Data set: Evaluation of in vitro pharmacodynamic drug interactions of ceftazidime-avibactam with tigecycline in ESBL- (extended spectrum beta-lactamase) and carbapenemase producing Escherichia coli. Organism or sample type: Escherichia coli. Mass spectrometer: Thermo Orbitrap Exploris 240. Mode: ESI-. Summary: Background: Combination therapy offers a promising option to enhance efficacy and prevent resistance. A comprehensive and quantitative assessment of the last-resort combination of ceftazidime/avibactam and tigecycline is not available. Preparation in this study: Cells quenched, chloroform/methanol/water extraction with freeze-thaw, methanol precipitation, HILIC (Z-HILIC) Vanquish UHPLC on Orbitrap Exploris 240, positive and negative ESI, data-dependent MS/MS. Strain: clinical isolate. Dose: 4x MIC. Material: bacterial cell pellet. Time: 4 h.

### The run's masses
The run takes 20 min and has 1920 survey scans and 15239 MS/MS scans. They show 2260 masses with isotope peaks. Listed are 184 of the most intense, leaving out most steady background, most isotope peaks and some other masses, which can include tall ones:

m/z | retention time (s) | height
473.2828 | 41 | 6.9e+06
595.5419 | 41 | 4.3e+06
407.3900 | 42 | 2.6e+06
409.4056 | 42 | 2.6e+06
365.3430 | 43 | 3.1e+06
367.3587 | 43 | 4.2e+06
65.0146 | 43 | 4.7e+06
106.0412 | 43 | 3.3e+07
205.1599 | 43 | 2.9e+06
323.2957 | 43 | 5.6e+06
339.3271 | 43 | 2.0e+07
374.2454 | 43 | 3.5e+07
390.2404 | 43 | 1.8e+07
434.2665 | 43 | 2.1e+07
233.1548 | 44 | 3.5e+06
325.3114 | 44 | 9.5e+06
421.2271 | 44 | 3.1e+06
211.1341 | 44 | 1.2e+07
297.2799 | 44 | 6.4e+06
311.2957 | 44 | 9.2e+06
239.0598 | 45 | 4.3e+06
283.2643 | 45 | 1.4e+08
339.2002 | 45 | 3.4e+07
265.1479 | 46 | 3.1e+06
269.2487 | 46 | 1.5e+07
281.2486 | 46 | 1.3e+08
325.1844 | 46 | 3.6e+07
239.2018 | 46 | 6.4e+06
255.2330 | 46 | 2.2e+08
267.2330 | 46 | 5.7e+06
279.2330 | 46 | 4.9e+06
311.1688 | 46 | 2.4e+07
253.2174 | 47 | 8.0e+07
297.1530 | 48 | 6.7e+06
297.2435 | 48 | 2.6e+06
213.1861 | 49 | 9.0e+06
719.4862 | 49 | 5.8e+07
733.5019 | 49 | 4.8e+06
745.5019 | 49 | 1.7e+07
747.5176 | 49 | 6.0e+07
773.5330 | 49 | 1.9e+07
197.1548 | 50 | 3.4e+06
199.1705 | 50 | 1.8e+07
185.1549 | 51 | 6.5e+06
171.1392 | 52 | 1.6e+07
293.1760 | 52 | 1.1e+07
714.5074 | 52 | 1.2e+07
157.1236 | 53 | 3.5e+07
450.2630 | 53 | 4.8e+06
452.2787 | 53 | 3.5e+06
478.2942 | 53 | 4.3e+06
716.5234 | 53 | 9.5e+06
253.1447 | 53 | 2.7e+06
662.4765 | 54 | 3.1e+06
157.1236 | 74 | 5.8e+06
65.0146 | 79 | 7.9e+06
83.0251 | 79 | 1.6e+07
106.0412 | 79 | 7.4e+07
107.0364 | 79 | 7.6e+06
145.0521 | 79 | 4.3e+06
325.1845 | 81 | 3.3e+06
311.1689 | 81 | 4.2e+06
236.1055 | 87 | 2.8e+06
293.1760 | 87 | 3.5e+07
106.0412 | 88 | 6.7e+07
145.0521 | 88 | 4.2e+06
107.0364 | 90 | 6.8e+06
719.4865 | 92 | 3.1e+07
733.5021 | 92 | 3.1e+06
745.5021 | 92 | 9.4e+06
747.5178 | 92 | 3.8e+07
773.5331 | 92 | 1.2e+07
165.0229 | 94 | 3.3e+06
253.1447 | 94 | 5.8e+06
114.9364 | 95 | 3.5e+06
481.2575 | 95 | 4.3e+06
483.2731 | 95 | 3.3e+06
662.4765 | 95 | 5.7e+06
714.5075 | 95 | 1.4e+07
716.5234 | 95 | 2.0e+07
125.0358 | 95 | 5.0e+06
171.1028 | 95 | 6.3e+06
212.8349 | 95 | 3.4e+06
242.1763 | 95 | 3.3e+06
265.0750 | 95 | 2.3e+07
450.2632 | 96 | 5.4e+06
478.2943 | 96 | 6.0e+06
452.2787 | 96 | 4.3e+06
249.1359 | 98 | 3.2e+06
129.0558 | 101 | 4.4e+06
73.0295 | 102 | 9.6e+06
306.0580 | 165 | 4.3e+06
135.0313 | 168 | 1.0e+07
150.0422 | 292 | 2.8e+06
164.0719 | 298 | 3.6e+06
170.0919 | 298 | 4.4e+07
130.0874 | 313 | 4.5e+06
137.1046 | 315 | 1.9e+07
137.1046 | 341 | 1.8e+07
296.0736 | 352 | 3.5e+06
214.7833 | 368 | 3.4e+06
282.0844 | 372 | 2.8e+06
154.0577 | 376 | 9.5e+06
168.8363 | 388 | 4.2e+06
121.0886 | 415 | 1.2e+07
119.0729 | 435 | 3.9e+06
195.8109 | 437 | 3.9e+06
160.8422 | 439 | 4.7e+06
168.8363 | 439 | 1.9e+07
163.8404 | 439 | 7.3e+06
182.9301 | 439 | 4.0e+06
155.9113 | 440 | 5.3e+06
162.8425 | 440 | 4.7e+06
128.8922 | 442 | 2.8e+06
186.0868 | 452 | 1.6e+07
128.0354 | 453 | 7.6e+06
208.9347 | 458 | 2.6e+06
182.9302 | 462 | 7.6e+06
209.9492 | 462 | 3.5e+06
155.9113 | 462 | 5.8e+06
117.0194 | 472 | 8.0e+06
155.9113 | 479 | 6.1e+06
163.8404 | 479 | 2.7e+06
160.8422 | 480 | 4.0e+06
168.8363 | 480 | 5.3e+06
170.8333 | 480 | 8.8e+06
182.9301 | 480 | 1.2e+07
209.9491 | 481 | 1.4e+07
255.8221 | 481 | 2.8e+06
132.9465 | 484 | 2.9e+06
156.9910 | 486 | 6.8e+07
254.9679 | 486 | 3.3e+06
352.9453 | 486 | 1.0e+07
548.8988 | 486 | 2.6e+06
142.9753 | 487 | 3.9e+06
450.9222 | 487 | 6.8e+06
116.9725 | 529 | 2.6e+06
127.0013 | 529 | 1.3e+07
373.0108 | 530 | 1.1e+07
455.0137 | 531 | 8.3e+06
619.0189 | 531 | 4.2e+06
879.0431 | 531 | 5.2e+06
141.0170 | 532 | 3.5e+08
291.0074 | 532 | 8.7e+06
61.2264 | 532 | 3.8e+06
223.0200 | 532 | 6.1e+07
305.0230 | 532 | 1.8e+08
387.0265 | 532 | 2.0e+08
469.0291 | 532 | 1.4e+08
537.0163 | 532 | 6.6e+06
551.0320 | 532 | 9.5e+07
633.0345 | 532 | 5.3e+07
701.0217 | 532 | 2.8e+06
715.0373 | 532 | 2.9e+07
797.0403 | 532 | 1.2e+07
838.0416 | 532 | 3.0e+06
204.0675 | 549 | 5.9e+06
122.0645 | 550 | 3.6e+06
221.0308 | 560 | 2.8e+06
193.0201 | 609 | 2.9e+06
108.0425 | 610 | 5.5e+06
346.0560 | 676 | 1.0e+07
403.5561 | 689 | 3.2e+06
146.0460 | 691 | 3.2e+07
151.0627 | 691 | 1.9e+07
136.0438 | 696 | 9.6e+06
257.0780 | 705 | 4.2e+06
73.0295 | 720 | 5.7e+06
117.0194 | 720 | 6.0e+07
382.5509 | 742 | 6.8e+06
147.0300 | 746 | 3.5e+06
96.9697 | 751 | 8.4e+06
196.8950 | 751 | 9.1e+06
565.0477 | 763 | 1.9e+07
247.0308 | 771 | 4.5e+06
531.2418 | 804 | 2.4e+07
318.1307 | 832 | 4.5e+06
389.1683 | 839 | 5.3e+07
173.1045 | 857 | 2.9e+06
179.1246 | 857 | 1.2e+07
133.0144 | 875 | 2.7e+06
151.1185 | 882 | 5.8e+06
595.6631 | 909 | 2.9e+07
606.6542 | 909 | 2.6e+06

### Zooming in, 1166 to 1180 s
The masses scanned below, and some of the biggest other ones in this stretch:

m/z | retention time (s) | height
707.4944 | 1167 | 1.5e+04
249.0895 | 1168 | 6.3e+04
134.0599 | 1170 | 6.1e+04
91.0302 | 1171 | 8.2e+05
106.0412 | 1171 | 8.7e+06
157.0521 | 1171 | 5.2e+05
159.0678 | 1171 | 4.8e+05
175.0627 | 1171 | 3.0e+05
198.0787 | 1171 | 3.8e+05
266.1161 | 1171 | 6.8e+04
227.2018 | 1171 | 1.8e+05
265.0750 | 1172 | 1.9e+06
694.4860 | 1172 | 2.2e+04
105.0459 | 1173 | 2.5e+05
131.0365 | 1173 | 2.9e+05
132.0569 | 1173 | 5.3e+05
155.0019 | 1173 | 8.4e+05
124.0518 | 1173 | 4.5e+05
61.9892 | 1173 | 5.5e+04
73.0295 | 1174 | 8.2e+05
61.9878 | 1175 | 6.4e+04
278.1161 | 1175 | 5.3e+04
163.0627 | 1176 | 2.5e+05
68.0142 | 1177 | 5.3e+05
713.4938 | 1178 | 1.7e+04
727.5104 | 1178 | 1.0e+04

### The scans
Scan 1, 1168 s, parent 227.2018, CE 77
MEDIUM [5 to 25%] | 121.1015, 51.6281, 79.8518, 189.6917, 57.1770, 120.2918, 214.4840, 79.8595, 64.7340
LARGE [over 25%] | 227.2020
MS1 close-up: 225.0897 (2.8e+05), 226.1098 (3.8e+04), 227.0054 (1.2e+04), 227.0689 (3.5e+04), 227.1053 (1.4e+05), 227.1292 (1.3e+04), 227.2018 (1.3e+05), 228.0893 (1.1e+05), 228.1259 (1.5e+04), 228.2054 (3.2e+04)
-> Best ion formula, uncertain: C14H27O2-. This scan alone may not settle the call. The spectrum may be mixed.

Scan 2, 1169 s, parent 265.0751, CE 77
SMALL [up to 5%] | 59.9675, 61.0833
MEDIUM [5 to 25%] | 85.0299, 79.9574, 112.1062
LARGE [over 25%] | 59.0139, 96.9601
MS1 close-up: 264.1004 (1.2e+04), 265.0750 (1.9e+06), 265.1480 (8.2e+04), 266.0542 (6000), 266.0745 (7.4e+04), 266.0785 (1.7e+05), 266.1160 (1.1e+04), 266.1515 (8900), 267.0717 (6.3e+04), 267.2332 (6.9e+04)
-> The ion is C10H17O6S-. This scan alone may not settle the call. Estimated probability 0.90.
Fragment ions: 96.9601 = HO4S- | 85.0299 = C4H5O2- | 59.0139 = C2H3O2-

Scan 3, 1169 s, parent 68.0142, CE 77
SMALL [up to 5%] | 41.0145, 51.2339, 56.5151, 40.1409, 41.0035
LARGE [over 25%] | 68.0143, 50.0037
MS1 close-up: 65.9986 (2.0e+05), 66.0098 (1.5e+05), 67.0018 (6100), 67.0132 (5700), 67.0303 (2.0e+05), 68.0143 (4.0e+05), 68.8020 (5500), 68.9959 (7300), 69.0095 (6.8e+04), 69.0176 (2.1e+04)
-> Ion C3H2NO-, likely [M-H]- of C3H3NO; structure open. Estimated probability 0.97.
Fragment ions: 68.0143 = C3H2NO- (precursor) | 50.0037 = C3N-

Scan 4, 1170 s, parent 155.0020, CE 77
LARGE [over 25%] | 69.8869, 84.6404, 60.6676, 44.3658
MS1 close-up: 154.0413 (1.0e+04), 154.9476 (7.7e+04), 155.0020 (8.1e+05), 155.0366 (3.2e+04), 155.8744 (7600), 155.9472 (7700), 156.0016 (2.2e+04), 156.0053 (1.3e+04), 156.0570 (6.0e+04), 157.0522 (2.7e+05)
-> Best ion formula, uncertain: C3H7O5S-. This scan alone may not settle the call.

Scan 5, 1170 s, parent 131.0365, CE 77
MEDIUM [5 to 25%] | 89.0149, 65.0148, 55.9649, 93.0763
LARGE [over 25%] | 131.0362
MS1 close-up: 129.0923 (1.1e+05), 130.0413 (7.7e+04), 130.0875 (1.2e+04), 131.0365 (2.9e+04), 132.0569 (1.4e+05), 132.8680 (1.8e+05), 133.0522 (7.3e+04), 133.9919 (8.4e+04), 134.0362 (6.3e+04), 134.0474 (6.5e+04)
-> The ion is C6H3N4-. Estimated probability 1.00.
Fragment ions: 131.0362 = C6H3N4- (precursor) | 65.0148 = C3HN2-

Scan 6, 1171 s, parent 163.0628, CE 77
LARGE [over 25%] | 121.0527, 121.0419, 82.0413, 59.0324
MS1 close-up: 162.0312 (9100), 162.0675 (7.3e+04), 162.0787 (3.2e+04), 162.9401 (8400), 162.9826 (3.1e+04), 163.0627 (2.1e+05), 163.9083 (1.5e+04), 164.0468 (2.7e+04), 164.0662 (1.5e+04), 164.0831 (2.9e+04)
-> Ion C7H7N4O-, likely [M-H]- of C7H8N4O; structure open. Estimated probability 0.92.
Possible structures for C7H8N4O [M-H]- (probability): 2,5-dimethyl-1H-[1,2,4]triazolo[1,5-a]pyrimidin-7-one, Cc1cc(=O)n2[nH]c(C)nc2n1, p=7% | N-(4-cyano-1-methylpyrazol-5-yl)acetamide, CC(=O)Nc1c(C#N)cnn1C, p=4% | CC(=O)Nc1cc(C)nn1C#N (in silico), p=3% | other, p=86%
Fragment ions: 121.0527 = C5H5N4- | 82.0413 = C3H4N3-

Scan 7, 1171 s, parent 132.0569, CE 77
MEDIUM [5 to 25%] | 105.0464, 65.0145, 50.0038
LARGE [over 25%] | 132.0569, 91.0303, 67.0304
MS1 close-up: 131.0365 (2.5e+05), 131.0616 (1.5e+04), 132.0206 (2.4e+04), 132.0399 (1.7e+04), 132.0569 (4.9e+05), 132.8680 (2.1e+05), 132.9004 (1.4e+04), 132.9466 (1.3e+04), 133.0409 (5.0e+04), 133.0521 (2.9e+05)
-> The ion is C7H6N3-. Estimated probability 1.00.
Fragment ions: 132.0569 = C7H6N3- (precursor) | 105.0464 = C6H5N2- | 91.0303 = C5H3N2- | 67.0304 = C3H3N2- | 65.0145 = C3HN2- | 50.0038 = C3N-

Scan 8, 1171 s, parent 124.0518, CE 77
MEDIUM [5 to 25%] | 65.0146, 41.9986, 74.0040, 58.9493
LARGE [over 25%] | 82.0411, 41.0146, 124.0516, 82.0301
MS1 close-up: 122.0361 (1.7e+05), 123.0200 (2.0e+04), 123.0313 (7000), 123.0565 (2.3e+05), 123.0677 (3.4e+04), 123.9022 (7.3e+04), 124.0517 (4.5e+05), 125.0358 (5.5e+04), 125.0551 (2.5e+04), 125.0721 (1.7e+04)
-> The ion is C5H6N3O-. Estimated probability 1.00.
Fragment ions: 124.0516 = C5H6N3O- (precursor) | 82.0411 = C3H4N3- | 82.0301 = C4H4NO- | 65.0146 = C3HN2- | 41.9986 = CNO-

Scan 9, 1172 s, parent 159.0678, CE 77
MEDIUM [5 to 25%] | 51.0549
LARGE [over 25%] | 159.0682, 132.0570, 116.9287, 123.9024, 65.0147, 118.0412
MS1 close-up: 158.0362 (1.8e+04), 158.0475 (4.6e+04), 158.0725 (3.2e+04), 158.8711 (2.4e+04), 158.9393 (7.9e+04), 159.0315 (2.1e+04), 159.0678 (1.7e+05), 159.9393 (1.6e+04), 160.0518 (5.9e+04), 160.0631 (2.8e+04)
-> Best ion formula, uncertain: C8H7N4-. This scan alone may not settle the call.

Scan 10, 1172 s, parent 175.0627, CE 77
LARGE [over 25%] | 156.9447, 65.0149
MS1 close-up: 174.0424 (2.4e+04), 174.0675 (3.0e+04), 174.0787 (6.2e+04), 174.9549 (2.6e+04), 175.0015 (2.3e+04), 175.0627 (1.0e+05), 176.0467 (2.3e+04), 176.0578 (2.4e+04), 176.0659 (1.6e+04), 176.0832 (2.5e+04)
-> Best ion formula, uncertain: C8H7N4O-. This scan alone may not settle the call. Some main peaks are unassigned, so the spectrum may be mixed.

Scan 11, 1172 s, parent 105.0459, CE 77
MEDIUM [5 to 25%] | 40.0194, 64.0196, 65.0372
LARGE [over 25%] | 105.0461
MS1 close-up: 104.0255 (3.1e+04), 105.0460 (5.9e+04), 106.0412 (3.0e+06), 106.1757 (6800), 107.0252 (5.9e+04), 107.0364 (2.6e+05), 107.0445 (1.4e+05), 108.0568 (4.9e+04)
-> The ion is C6H5N2-. Estimated probability 0.97.
Fragment ions: 105.0461 = C6H5N2- (precursor) | 64.0196 = C4H2N- | 40.0194 = C2H2N-

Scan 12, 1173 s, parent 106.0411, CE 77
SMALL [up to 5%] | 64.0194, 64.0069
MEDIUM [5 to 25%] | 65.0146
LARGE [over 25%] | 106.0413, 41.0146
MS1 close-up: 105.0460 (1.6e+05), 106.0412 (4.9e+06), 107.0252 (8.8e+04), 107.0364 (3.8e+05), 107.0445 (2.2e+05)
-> Ion C5H4N3-, likely [M-H]- of C5H5N3; structure open. Estimated probability 0.90.
Possible structures for C5H5N3 [M-H]- (probability): 5-ethynyl-1H-imidazol-2-amine, C#Cc1cnc(N)[nH]1, p=10% | CC(CC#N)=NC#N (in silico), p=4% | other, p=86%
Fragment ions: 106.0413 = C5H4N3- (precursor) | 65.0146 = C3HN2- | 64.0194 = C4H2N-

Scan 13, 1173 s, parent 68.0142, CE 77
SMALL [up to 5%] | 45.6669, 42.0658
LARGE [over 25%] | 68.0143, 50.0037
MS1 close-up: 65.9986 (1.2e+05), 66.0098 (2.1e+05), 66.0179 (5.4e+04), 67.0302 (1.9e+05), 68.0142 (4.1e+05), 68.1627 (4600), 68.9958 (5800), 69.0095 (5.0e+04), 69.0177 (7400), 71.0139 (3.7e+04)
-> Ion C3H2NO-, likely [M-H]- of C3H3NO; structure open. This scan alone may not settle the call. Estimated probability 0.84.
Fragment ions: 68.0143 = C3H2NO- (precursor) | 50.0037 = C3N-

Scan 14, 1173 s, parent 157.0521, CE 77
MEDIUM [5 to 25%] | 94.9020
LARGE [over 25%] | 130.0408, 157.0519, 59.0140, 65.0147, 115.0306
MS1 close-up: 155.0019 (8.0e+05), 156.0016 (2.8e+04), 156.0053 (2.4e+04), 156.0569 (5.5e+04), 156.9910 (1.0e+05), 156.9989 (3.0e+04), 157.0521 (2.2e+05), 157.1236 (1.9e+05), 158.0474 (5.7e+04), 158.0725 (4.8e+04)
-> Ion C8H5N4-, likely [M-H]- of C8H6N4; structure open. Estimated probability 0.93.
Possible structures for C8H6N4 [M-H]- (probability): [3-(cyanoamino)phenyl]cyanamide, N#CNc1cccc(NC#N)c1, p=6% | [2-(cyanoamino)phenyl]cyanamide, N#CNc1ccccc1NC#N, p=6% | quinoxaline-2,3-diimine, N=C1N=c2ccccc2=NC1=N, p=5% | [4-(cyanoamino)phenyl]cyanamide, N#CNc1ccc(NC#N)cc1, p=4% | other, p=79%
Fragment ions: 157.0519 = C8H5N4- (precursor) | 130.0408 = C7H4N3- | 65.0147 = C3HN2-

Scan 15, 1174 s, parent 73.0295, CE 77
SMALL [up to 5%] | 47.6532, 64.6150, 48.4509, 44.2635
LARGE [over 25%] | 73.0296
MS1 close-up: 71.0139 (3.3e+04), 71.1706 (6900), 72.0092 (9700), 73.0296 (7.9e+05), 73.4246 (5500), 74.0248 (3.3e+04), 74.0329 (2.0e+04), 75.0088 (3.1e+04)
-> The ion is C3H5O2-. This scan alone may not settle the call.

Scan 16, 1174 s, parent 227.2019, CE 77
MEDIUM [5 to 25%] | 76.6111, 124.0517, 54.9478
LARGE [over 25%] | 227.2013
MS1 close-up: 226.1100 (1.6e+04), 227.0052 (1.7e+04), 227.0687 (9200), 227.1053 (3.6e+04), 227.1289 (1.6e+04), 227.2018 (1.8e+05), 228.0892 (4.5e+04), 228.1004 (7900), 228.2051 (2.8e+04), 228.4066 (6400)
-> Best ion formula, uncertain: C14H27O2-. This scan alone may not settle the call.

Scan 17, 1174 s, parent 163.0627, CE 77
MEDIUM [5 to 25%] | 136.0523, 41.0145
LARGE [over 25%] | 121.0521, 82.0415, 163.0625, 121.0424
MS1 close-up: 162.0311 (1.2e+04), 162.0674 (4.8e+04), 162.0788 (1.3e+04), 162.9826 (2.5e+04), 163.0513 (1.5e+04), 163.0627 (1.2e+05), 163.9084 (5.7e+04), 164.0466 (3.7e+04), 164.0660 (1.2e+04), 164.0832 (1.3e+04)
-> The ion is C7H7N4O-. Estimated probability 0.99.
Fragment ions: 163.0625 = C7H7N4O- (precursor) | 136.0523 = C6H6N3O- | 121.0521 = C5H5N4- | 82.0415 = C3H4N3-

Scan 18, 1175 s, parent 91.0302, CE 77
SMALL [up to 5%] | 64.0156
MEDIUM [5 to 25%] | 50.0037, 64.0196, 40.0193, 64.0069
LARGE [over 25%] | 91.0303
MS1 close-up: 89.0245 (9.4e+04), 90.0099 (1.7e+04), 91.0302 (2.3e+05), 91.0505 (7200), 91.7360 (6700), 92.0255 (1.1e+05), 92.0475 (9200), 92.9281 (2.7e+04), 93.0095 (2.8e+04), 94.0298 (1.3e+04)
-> The ion is C5H3N2-. Estimated probability 1.00.
Fragment ions: 91.0303 = C5H3N2- (precursor) | 64.0196 = C4H2N- | 64.0069 = C3N2-• | 50.0037 = C3N-

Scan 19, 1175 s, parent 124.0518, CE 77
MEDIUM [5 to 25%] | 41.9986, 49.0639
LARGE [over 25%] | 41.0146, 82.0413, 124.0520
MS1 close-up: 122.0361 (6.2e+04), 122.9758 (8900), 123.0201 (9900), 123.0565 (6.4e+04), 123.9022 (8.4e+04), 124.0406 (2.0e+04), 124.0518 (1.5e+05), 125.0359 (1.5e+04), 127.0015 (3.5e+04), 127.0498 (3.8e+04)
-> Ion C5H6N3O-, likely [M-H]- of C5H7N3O; structure open. Estimated probability 0.96.
Possible structures for C5H7N3O [M-H]- (probability): CC1=NC(=N)NC(=O)C1 (in silico), p=6% | 6-amino-2-imino-3H-pyridin-4-ol, N=C1CC(O)=CC(N)=N1, p=4% | other, p=90%
Fragment ions: 124.0520 = C5H6N3O- (precursor) | 82.0413 = C3H4N3- | 41.9986 = CNO-

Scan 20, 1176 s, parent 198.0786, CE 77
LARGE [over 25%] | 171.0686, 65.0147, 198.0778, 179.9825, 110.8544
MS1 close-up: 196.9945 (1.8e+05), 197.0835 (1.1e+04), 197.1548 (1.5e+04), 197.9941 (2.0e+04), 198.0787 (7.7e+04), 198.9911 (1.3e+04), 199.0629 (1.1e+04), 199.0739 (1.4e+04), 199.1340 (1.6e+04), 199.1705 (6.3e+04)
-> Best ion formula, uncertain: C10H8N5-. Estimated probability 0.78.
Fragment ions: 198.0778 = C10H8N5- (precursor) | 171.0686 = C9H7N4- | 65.0147 = C3HN2-

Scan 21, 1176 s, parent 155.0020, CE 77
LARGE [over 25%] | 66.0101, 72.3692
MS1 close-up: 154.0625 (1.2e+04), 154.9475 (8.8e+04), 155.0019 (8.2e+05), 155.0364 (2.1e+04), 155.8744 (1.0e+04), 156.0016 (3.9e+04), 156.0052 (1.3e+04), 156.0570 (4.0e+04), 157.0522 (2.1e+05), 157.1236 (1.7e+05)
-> Best ion formula, uncertain: C3H7O5S-. This scan alone may not settle the call.

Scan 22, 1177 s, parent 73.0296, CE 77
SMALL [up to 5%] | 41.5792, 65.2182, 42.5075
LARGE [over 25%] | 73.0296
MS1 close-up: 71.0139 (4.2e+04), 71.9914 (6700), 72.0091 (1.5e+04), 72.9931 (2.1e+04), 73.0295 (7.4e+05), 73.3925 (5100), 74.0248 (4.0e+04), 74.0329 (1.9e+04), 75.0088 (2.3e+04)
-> The ion is C3H5O2-. This scan alone may not settle the call.

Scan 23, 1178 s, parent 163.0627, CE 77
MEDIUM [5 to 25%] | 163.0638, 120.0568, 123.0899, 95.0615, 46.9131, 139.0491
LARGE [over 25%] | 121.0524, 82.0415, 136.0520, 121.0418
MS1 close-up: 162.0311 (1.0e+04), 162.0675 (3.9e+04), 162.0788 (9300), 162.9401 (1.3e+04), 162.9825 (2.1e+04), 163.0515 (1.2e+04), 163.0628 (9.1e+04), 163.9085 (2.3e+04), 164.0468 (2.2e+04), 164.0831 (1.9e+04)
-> Ion C7H7N4O-, likely [M-H]- of C7H8N4O; structure open. This scan alone may not settle the call. Estimated probability 0.86.
Possible structures for C7H8N4O [M-H]- (probability): 2,5-dimethyl-1H-[1,2,4]triazolo[1,5-a]pyrimidin-7-one, Cc1cc(=O)n2[nH]c(C)nc2n1, p=8% | N-(4-cyano-1-methylpyrazol-5-yl)acetamide, CC(=O)Nc1c(C#N)cnn1C, p=4% | other, p=88%
Fragment ions: 163.0638 = C7H7N4O- (precursor) | 136.0520 = C6H6N3O- | 121.0524 = C5H5N4- | 121.0418 = C6H5N2O- | 120.0568 = C6H6N3- | 95.0615 = C5H7N2- | 82.0415 = C3H4N3-

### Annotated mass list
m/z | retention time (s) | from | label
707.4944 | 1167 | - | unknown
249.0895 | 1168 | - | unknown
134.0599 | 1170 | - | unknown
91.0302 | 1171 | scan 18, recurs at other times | C5H3N2- (perhaps background, or a peak's tail)
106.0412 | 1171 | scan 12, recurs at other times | probably C5H5N3 [M-H]- (perhaps background, or a peak's tail)
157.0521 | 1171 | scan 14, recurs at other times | probably C8H6N4 [M-H]- (perhaps background, or a peak's tail)
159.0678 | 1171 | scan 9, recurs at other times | tentatively C8H7N4- (perhaps background, or a peak's tail)
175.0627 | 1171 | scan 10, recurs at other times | tentatively C8H7N4O- (the spectrum may be mixed) (perhaps background, or a peak's tail)
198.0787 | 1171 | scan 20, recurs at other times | tentatively C10H8N5- (perhaps background, or a peak's tail)
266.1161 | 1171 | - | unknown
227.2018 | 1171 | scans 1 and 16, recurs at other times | tentatively C14H27O2- (the spectrum may be mixed) (perhaps background, or a peak's tail)
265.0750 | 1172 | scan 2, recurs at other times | probably C10H17O6S- (perhaps background, or a peak's tail)
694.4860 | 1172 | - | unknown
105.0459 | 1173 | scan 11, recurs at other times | C6H5N2- (perhaps background, or a peak's tail)
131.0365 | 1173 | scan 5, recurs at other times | C6H3N4- (perhaps background, or a peak's tail)
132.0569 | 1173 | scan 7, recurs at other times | C7H6N3- (perhaps background, or a peak's tail)
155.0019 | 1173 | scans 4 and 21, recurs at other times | tentatively C3H7O5S- (perhaps background, or a peak's tail)
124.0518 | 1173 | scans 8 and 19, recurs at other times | probably C5H7N3O [M-H]- (perhaps background, or a peak's tail)
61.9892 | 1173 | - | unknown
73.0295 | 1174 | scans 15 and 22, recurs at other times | probably C3H5O2- (perhaps background, or a peak's tail)
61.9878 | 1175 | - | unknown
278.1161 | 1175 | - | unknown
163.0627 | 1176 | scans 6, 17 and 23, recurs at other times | probably C7H8N4O [M-H]- (perhaps background, or a peak's tail)
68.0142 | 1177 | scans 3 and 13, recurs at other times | probably C3H3NO [M-H]- (perhaps background, or a peak's tail)
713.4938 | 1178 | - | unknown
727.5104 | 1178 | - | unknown